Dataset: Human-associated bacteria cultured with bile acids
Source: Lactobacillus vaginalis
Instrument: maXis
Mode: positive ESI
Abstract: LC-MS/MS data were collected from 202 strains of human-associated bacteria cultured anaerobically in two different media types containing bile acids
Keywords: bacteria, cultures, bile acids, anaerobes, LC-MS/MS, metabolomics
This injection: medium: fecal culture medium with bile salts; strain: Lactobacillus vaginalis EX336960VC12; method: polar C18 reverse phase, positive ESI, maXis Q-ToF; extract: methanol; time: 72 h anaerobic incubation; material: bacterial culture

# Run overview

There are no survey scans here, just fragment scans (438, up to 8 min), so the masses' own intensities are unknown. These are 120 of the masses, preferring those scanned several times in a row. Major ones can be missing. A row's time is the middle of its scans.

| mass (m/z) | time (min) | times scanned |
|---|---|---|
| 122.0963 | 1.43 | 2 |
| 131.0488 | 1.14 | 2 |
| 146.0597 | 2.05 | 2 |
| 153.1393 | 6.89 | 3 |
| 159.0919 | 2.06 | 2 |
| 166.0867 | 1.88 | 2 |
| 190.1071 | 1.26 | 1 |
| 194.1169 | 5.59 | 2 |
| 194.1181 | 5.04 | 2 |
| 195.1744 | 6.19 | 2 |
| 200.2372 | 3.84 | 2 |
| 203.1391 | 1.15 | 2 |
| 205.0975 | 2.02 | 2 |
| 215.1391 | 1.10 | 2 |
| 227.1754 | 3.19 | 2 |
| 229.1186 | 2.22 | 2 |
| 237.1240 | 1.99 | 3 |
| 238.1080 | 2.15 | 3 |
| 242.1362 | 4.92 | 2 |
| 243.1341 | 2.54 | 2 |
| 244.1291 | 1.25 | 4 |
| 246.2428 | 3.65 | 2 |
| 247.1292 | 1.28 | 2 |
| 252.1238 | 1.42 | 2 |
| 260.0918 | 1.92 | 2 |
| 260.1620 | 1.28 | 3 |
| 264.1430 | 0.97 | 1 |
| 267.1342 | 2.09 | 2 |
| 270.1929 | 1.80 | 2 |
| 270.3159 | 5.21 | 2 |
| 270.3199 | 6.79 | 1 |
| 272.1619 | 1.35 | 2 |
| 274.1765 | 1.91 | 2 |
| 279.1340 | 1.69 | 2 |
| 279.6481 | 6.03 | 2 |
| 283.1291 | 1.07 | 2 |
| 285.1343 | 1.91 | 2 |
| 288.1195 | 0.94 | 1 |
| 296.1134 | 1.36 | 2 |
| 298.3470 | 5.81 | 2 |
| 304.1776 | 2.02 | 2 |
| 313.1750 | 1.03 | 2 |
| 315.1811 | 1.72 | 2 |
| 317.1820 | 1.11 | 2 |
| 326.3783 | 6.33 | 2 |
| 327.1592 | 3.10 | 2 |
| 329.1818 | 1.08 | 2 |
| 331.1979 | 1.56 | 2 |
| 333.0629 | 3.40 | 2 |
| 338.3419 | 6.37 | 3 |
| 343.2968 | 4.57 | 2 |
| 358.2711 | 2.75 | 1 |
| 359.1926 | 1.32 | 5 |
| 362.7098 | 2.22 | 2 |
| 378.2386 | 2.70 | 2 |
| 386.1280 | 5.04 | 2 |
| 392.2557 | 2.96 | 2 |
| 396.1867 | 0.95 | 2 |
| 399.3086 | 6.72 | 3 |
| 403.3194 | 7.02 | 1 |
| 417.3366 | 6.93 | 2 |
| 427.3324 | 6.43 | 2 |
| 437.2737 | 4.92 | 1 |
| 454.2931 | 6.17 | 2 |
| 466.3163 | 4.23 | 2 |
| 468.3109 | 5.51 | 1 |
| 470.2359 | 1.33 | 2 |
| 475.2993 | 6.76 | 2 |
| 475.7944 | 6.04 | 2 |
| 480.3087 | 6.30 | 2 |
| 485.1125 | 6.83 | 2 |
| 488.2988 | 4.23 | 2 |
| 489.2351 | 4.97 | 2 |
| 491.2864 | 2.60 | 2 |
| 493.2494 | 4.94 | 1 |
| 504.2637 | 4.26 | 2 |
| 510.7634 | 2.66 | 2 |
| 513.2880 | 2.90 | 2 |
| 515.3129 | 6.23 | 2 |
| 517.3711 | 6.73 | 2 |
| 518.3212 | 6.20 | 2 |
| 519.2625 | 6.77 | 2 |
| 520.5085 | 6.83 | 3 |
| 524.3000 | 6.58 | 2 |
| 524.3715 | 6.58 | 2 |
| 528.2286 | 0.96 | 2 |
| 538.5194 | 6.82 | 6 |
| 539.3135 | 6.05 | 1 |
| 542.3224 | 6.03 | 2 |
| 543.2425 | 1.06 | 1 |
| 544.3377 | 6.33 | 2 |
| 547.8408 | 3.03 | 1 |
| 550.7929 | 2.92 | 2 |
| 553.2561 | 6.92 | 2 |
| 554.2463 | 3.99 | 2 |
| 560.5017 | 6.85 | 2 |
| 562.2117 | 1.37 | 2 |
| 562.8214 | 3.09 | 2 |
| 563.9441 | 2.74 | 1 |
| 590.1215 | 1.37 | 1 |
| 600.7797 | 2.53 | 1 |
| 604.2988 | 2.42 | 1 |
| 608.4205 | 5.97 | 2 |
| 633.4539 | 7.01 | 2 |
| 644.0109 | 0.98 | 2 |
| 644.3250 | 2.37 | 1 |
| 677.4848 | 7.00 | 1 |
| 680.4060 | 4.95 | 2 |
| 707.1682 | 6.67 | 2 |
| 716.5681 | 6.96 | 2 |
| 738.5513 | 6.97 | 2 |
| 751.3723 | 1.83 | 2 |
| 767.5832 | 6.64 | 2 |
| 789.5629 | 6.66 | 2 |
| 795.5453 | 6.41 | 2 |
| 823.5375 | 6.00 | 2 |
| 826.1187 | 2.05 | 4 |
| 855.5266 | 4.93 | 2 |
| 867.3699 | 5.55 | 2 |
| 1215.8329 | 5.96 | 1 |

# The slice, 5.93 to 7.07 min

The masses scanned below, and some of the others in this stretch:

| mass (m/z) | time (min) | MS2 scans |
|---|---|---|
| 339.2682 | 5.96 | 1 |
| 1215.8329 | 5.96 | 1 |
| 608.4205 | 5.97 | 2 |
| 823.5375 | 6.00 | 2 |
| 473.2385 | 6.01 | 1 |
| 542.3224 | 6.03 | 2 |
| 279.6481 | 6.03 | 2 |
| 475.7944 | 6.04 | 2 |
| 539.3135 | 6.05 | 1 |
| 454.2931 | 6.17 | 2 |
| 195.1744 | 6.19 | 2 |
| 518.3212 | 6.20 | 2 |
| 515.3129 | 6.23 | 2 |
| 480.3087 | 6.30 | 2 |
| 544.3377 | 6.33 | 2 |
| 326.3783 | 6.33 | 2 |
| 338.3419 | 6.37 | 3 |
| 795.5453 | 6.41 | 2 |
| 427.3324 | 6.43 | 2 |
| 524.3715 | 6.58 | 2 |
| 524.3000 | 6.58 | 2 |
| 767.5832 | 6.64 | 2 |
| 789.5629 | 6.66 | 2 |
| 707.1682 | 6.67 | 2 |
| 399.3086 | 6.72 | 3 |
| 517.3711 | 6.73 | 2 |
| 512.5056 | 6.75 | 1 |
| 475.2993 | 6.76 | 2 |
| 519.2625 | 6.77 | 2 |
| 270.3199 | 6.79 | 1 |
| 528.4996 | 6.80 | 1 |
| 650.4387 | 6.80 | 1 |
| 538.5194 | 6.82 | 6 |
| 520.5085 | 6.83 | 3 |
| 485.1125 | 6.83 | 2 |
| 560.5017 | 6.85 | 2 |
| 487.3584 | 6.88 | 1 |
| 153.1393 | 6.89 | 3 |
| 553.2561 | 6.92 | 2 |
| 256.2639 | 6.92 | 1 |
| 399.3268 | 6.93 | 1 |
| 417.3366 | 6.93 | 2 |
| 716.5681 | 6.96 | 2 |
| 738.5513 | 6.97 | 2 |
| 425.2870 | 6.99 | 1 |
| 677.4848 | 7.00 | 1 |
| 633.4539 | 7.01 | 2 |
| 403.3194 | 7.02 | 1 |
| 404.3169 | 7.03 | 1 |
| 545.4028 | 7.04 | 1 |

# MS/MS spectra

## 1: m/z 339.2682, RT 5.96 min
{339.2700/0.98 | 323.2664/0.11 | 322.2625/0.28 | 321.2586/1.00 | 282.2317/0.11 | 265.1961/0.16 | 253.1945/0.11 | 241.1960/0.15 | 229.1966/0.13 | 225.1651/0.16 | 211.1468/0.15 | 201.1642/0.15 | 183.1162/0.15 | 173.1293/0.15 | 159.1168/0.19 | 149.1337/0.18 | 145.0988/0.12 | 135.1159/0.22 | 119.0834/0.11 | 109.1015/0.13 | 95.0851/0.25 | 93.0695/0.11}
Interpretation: Fragments with one fitting formula: 159.1168 C12H15+, 135.1159 C10H15+, 95.0851 C7H11+, 93.0695 C7H9+.

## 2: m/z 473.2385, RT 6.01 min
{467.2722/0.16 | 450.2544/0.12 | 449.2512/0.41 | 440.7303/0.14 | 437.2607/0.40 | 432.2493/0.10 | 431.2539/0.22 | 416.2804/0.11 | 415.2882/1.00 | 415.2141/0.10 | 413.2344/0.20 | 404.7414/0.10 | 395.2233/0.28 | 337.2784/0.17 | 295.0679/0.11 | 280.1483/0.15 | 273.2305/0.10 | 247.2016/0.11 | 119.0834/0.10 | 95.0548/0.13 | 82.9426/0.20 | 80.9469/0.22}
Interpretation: Neutral losses: HCl to 437.2607.

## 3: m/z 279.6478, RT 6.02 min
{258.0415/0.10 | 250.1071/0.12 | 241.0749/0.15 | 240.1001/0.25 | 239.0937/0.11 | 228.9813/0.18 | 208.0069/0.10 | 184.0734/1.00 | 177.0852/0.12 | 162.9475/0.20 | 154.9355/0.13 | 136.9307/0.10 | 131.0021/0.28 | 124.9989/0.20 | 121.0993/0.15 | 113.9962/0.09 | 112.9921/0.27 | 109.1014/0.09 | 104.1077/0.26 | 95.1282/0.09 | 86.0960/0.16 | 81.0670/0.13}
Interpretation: Unknown.

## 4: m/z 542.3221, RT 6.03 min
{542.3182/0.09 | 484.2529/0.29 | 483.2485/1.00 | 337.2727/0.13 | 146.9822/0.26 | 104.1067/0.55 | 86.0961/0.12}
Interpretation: The ion is C26H50NNaO7P+.

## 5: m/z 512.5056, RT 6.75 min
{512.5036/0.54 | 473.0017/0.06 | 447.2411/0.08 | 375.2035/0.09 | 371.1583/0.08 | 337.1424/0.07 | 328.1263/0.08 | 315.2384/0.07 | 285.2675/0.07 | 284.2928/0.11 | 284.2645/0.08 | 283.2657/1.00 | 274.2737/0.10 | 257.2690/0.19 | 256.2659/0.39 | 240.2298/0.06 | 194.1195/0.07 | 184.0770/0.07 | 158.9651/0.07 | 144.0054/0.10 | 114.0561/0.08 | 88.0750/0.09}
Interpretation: The ion is C32H66NO3+. This scan alone may not settle the call.

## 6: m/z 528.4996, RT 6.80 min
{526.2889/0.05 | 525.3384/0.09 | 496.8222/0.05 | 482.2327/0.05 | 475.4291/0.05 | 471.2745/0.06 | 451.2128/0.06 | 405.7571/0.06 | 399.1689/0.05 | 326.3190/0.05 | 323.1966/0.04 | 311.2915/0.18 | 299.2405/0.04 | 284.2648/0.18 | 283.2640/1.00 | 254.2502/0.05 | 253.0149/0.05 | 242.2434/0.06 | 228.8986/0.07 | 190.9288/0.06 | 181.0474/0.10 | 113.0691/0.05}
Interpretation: Tentative composition C32H66NO4+. This scan alone may not settle the call.

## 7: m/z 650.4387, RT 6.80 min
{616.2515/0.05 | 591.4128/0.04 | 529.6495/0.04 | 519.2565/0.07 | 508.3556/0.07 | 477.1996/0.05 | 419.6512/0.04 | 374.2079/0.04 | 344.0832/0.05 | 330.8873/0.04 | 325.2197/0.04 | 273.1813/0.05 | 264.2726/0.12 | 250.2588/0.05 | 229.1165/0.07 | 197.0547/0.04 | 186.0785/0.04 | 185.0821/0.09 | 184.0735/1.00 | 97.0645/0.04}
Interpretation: Likely the lipid PC 25:1;O (C33H64NO9P, [M+H]+). Estimated probability 0.76.
Annotated peaks: m/z 97.0645 C6H9O+; m/z 184.0735 C5H15NO4P+; m/z 374.2079 C18H33NO5P+

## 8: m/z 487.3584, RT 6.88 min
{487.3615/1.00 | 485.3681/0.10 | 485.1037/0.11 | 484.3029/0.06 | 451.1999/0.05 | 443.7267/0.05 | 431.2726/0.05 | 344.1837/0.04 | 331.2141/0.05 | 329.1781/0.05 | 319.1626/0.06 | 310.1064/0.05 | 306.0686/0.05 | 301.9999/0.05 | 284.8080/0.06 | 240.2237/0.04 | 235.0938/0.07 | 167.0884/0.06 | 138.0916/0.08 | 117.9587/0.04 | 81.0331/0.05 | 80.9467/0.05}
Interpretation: Fragments with one fitting formula: 81.0331 C5H5O+.

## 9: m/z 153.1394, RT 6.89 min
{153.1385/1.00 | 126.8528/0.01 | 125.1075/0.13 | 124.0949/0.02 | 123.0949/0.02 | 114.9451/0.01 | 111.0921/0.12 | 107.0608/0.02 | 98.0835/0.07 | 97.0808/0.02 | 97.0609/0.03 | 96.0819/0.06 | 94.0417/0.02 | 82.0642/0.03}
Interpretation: Tentative composition C9H17N2+. This scan alone may not settle the call. Estimated probability 0.85.
Annotated peaks: m/z 82.0642 C5H8N+ (C4H9N lost); m/z 111.0921 C6H11N2+ (C3H6 lost); m/z 125.1075 C7H13N2+ (C2H4 lost); m/z 153.1385 C9H17N2+ (precursor)

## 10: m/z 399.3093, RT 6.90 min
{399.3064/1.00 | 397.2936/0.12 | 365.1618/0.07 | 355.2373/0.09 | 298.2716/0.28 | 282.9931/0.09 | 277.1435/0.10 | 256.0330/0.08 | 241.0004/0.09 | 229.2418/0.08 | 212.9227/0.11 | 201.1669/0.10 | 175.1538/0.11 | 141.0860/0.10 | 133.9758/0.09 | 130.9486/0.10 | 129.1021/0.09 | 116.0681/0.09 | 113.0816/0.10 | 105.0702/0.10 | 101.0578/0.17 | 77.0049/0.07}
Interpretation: Fragments with one fitting formula: 129.1021 C6H13N2O+, 113.0816 C4H9N4+.

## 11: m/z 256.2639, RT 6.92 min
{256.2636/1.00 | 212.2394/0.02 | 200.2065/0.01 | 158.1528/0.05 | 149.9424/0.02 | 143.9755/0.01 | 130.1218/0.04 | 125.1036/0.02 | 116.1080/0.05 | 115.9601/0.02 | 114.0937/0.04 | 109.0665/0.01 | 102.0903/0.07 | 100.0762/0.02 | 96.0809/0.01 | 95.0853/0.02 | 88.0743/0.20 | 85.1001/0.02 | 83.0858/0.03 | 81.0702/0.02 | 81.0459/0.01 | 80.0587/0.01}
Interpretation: Likely formula C16H33NO ([M+H]+, ion C16H34NO+).

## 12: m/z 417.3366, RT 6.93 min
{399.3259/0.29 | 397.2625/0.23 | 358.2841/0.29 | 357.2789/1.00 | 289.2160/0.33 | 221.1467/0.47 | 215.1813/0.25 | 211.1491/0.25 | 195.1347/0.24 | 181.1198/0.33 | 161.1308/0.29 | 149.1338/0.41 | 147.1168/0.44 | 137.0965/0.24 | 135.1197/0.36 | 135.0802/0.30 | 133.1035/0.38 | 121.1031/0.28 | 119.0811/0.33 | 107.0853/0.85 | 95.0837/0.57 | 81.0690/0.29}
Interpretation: The ion is C27H45O3+.

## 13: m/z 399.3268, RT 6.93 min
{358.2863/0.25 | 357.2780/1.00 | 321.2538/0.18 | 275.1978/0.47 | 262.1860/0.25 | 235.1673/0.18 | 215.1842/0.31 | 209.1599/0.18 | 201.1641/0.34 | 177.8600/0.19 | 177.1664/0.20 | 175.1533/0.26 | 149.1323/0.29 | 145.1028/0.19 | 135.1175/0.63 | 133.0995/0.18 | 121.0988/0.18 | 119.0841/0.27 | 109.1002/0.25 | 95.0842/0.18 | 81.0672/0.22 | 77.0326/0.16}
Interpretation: Tentative composition C27H43O2+. This ion alone may not settle the call. Much of the strong signal is not assigned to this ion.

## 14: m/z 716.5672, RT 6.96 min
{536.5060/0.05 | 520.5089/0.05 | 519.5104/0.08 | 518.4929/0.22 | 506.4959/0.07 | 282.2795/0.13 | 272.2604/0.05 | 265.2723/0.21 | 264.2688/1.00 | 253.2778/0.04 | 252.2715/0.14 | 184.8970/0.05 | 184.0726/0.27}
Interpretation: The ion is C40H78NO9+.

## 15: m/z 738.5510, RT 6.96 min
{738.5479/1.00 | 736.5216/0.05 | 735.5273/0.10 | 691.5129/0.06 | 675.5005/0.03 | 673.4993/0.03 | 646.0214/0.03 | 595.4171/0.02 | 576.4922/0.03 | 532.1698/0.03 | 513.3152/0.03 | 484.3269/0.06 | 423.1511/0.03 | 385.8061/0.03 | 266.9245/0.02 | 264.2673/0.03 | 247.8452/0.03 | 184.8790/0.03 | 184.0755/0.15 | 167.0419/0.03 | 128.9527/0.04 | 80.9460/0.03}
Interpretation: Formula candidates: C42H76NO9+, score 0.52. The first would be C42H75NO9 as [M+H]+. If C42H76NO9+: fragment formulas: 691.5129 C41H71O8+, 673.4993 C41H69O7+, 595.4171 C34H59O8+, 484.3269 C26H46NO7+, 264.2673 C18H34N+, 184.0755 C12H10NO+.

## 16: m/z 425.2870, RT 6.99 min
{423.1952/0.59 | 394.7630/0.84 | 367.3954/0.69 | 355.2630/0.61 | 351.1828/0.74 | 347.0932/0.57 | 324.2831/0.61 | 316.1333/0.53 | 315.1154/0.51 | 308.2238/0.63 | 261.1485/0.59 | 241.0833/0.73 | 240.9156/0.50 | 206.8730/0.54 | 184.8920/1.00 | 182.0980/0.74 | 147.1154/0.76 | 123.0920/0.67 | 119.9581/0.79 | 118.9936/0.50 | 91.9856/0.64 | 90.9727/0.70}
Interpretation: Tentative composition C22H42NaO6+. This scan alone may not settle the call. Much of the strong signal is not assigned to this ion.

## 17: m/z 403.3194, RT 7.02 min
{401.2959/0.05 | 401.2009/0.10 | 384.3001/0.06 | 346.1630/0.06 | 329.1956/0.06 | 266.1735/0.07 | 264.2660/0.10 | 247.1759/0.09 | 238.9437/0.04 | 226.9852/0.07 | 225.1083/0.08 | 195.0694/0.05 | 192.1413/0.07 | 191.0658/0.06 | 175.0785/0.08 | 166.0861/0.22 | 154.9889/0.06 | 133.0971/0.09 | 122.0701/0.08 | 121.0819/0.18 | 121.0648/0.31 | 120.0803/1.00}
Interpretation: Fragments with one fitting formula: 166.0861 C9H12NO2+, 133.0971 C5H13N2O2+, 121.0648 C8H9O+, 120.0803 C8H10N+.

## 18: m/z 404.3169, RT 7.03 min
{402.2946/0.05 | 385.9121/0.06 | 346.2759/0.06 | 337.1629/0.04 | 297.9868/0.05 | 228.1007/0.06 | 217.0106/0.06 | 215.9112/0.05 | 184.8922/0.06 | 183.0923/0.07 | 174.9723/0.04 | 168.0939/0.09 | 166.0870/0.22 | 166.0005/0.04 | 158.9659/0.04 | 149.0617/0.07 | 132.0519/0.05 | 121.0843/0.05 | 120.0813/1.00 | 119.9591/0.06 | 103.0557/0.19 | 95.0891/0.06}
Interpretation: Likely Phe-C16:0, CCCCCCCCCCCCCCCC(=O)NC(Cc1ccccc1)C(=O)O or a close isomer (C25H41NO3, [M+H]+). Estimated probability 0.76. Likely class: Carboxylic acids and derivatives.
Annotated peaks: m/z 120.0813 C8H10N+
Chance of each structure for C25H41NO3 [M+H]+: 0.47 Phe-C16:0, CCCCCCCCCCCCCCCC(=O)NC(Cc1ccccc1)C(=O)O; 0.53 something else

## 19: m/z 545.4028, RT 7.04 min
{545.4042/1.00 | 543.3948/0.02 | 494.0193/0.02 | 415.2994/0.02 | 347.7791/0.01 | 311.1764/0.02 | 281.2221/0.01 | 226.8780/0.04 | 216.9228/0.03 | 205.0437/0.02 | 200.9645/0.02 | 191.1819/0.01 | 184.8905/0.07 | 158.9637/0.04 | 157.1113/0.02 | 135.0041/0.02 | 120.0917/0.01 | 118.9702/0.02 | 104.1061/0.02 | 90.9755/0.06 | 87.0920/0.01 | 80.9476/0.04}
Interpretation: Fragments with one fitting formula: 104.1061 C5H14NO+, 87.0920 C4H11N2+.

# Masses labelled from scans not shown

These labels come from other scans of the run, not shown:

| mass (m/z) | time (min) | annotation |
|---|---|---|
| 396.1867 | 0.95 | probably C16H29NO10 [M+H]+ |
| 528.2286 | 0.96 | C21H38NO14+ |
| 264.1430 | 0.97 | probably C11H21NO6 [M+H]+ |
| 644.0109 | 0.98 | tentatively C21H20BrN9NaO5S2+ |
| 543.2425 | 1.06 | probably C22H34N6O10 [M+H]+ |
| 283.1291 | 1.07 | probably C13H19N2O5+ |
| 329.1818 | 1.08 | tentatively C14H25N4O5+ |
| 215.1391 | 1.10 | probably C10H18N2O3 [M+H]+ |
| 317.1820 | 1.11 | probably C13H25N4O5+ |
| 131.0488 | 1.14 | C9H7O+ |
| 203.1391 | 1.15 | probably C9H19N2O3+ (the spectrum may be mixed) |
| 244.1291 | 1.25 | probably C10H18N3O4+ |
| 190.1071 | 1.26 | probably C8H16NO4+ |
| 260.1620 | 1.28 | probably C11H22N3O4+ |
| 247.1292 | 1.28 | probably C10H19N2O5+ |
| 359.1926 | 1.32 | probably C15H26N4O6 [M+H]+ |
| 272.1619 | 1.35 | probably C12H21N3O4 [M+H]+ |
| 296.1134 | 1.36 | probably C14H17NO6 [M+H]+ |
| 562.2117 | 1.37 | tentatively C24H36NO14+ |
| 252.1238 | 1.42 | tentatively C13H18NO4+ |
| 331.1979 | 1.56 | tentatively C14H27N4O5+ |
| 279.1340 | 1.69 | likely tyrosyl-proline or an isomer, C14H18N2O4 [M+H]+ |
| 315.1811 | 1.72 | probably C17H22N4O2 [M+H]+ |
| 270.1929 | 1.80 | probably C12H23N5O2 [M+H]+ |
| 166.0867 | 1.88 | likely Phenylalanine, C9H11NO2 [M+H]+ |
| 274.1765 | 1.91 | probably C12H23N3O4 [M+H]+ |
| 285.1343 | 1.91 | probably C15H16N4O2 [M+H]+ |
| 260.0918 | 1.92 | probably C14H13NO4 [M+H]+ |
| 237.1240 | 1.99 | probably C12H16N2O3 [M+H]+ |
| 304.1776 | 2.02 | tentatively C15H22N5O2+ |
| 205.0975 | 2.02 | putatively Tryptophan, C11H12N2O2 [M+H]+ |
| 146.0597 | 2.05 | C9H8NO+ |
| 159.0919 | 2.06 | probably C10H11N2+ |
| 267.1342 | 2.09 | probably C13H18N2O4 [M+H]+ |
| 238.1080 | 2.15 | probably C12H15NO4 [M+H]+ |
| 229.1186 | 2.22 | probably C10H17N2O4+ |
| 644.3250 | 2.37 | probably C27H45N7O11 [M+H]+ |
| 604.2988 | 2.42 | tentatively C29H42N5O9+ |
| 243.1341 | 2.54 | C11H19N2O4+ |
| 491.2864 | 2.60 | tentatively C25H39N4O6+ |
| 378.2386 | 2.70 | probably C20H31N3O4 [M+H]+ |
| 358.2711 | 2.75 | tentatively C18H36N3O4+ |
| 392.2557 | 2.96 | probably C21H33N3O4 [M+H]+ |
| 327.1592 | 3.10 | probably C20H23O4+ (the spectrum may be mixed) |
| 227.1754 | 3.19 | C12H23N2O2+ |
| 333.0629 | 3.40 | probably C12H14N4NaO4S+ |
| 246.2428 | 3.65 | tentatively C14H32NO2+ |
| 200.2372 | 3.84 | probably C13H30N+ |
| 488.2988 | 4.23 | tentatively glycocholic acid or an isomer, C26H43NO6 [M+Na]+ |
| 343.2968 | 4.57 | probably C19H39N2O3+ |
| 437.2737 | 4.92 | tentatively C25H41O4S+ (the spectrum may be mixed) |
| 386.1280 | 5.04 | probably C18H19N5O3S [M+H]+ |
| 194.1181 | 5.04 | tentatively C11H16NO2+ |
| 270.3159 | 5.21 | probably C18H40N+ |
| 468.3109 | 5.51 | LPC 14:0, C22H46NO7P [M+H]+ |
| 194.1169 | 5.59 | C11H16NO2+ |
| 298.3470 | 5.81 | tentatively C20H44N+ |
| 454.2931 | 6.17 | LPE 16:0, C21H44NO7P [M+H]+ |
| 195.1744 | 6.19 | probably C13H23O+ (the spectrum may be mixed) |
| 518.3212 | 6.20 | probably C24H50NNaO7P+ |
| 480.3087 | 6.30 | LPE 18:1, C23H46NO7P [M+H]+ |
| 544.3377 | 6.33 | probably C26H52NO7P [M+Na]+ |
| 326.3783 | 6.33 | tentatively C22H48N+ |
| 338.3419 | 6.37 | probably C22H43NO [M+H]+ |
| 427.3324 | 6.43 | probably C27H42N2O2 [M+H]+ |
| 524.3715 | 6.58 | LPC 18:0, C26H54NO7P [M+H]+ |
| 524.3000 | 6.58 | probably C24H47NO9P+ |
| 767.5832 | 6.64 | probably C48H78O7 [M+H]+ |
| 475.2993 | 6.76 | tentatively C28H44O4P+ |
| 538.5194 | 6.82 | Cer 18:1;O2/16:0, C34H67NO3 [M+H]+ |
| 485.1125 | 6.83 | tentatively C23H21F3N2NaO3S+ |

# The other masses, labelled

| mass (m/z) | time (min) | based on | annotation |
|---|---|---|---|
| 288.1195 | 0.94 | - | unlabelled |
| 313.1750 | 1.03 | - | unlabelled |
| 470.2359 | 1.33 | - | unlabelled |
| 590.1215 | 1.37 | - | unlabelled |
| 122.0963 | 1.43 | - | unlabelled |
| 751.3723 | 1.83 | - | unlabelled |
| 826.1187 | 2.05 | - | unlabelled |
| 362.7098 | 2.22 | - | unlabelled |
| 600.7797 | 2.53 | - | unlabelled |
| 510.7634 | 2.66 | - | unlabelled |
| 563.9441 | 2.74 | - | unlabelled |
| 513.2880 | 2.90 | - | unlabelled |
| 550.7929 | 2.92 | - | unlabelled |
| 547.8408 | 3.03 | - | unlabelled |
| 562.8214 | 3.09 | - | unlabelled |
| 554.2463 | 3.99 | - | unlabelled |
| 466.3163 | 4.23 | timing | probably [M+H]+ of the molecule that gives 488.2988 (tentatively glycocholic acid or an isomer) |
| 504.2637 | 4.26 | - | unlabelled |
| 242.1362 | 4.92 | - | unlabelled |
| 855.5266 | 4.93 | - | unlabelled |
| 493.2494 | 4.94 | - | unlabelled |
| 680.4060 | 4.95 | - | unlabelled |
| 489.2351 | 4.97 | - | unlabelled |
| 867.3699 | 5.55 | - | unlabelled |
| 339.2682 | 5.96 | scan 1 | unlabelled |
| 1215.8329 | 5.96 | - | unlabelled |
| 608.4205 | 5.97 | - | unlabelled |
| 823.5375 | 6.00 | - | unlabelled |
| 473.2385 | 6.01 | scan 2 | unlabelled |
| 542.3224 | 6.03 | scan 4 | probably C26H50NNaO7P+ |
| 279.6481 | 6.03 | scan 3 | unlabelled |
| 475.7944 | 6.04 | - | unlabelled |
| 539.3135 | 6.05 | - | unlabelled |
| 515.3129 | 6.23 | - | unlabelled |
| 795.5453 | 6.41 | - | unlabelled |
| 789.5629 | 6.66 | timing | probably [M+Na]+ of the molecule that gives 767.5832 (C48H78O7) |
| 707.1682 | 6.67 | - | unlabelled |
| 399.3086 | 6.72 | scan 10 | unlabelled |
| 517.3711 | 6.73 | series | probably an ethoxylated polymer, in a series with steps of C2H4O |
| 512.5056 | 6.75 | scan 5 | probably C32H66NO3+ |
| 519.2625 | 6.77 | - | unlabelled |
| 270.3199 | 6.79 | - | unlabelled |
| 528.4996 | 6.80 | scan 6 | tentatively C32H66NO4+ |
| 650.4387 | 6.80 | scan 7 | likely PC 25:1;O, C33H64NO9P [M+H]+ |
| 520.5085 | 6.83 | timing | probably [M+H-H2O]+ of the molecule that gives 538.5194 (Cer 18:1;O2/16:0) |
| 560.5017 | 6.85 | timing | probably [M+Na]+ of the molecule that gives 538.5194 (Cer 18:1;O2/16:0) |
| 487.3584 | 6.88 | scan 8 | unlabelled |
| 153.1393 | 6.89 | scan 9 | tentatively C9H17N2+ |
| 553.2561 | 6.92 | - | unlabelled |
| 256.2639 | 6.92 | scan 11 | probably C16H33NO [M+H]+ |
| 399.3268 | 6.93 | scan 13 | tentatively C27H43O2+ (the spectrum may be mixed) |
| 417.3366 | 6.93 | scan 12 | probably C27H45O3+ |
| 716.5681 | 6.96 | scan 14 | probably C40H78NO9+ |
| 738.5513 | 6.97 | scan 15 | unlabelled |
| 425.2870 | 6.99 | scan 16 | tentatively C22H42NaO6+ (the spectrum may be mixed) |
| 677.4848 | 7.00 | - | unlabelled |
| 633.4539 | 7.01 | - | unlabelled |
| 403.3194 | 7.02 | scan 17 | unlabelled |
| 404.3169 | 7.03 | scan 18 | likely Phe-C16:0 or an isomer, C25H41NO3 [M+H]+ |
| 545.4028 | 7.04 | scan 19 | unlabelled |

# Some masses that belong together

- At 4.23 min, 2 masses probably come from one molecule, tentatively glycocholic acid or an isomer (C26H43NO6): 488.2988 [M+Na]+ and 466.3163 [M+H]+.
- At 6.64 min, 2 masses probably come from one molecule, C48H78O7: 767.5832 [M+H]+ and 789.5629 [M+Na]+.
- At 6.82 min, 3 masses probably come from one molecule, Cer 18:1;O2/16:0 (C34H67NO3): 538.5194 [M+H]+, 560.5017 [M+Na]+ and 520.5085 [M+H-H2O]+.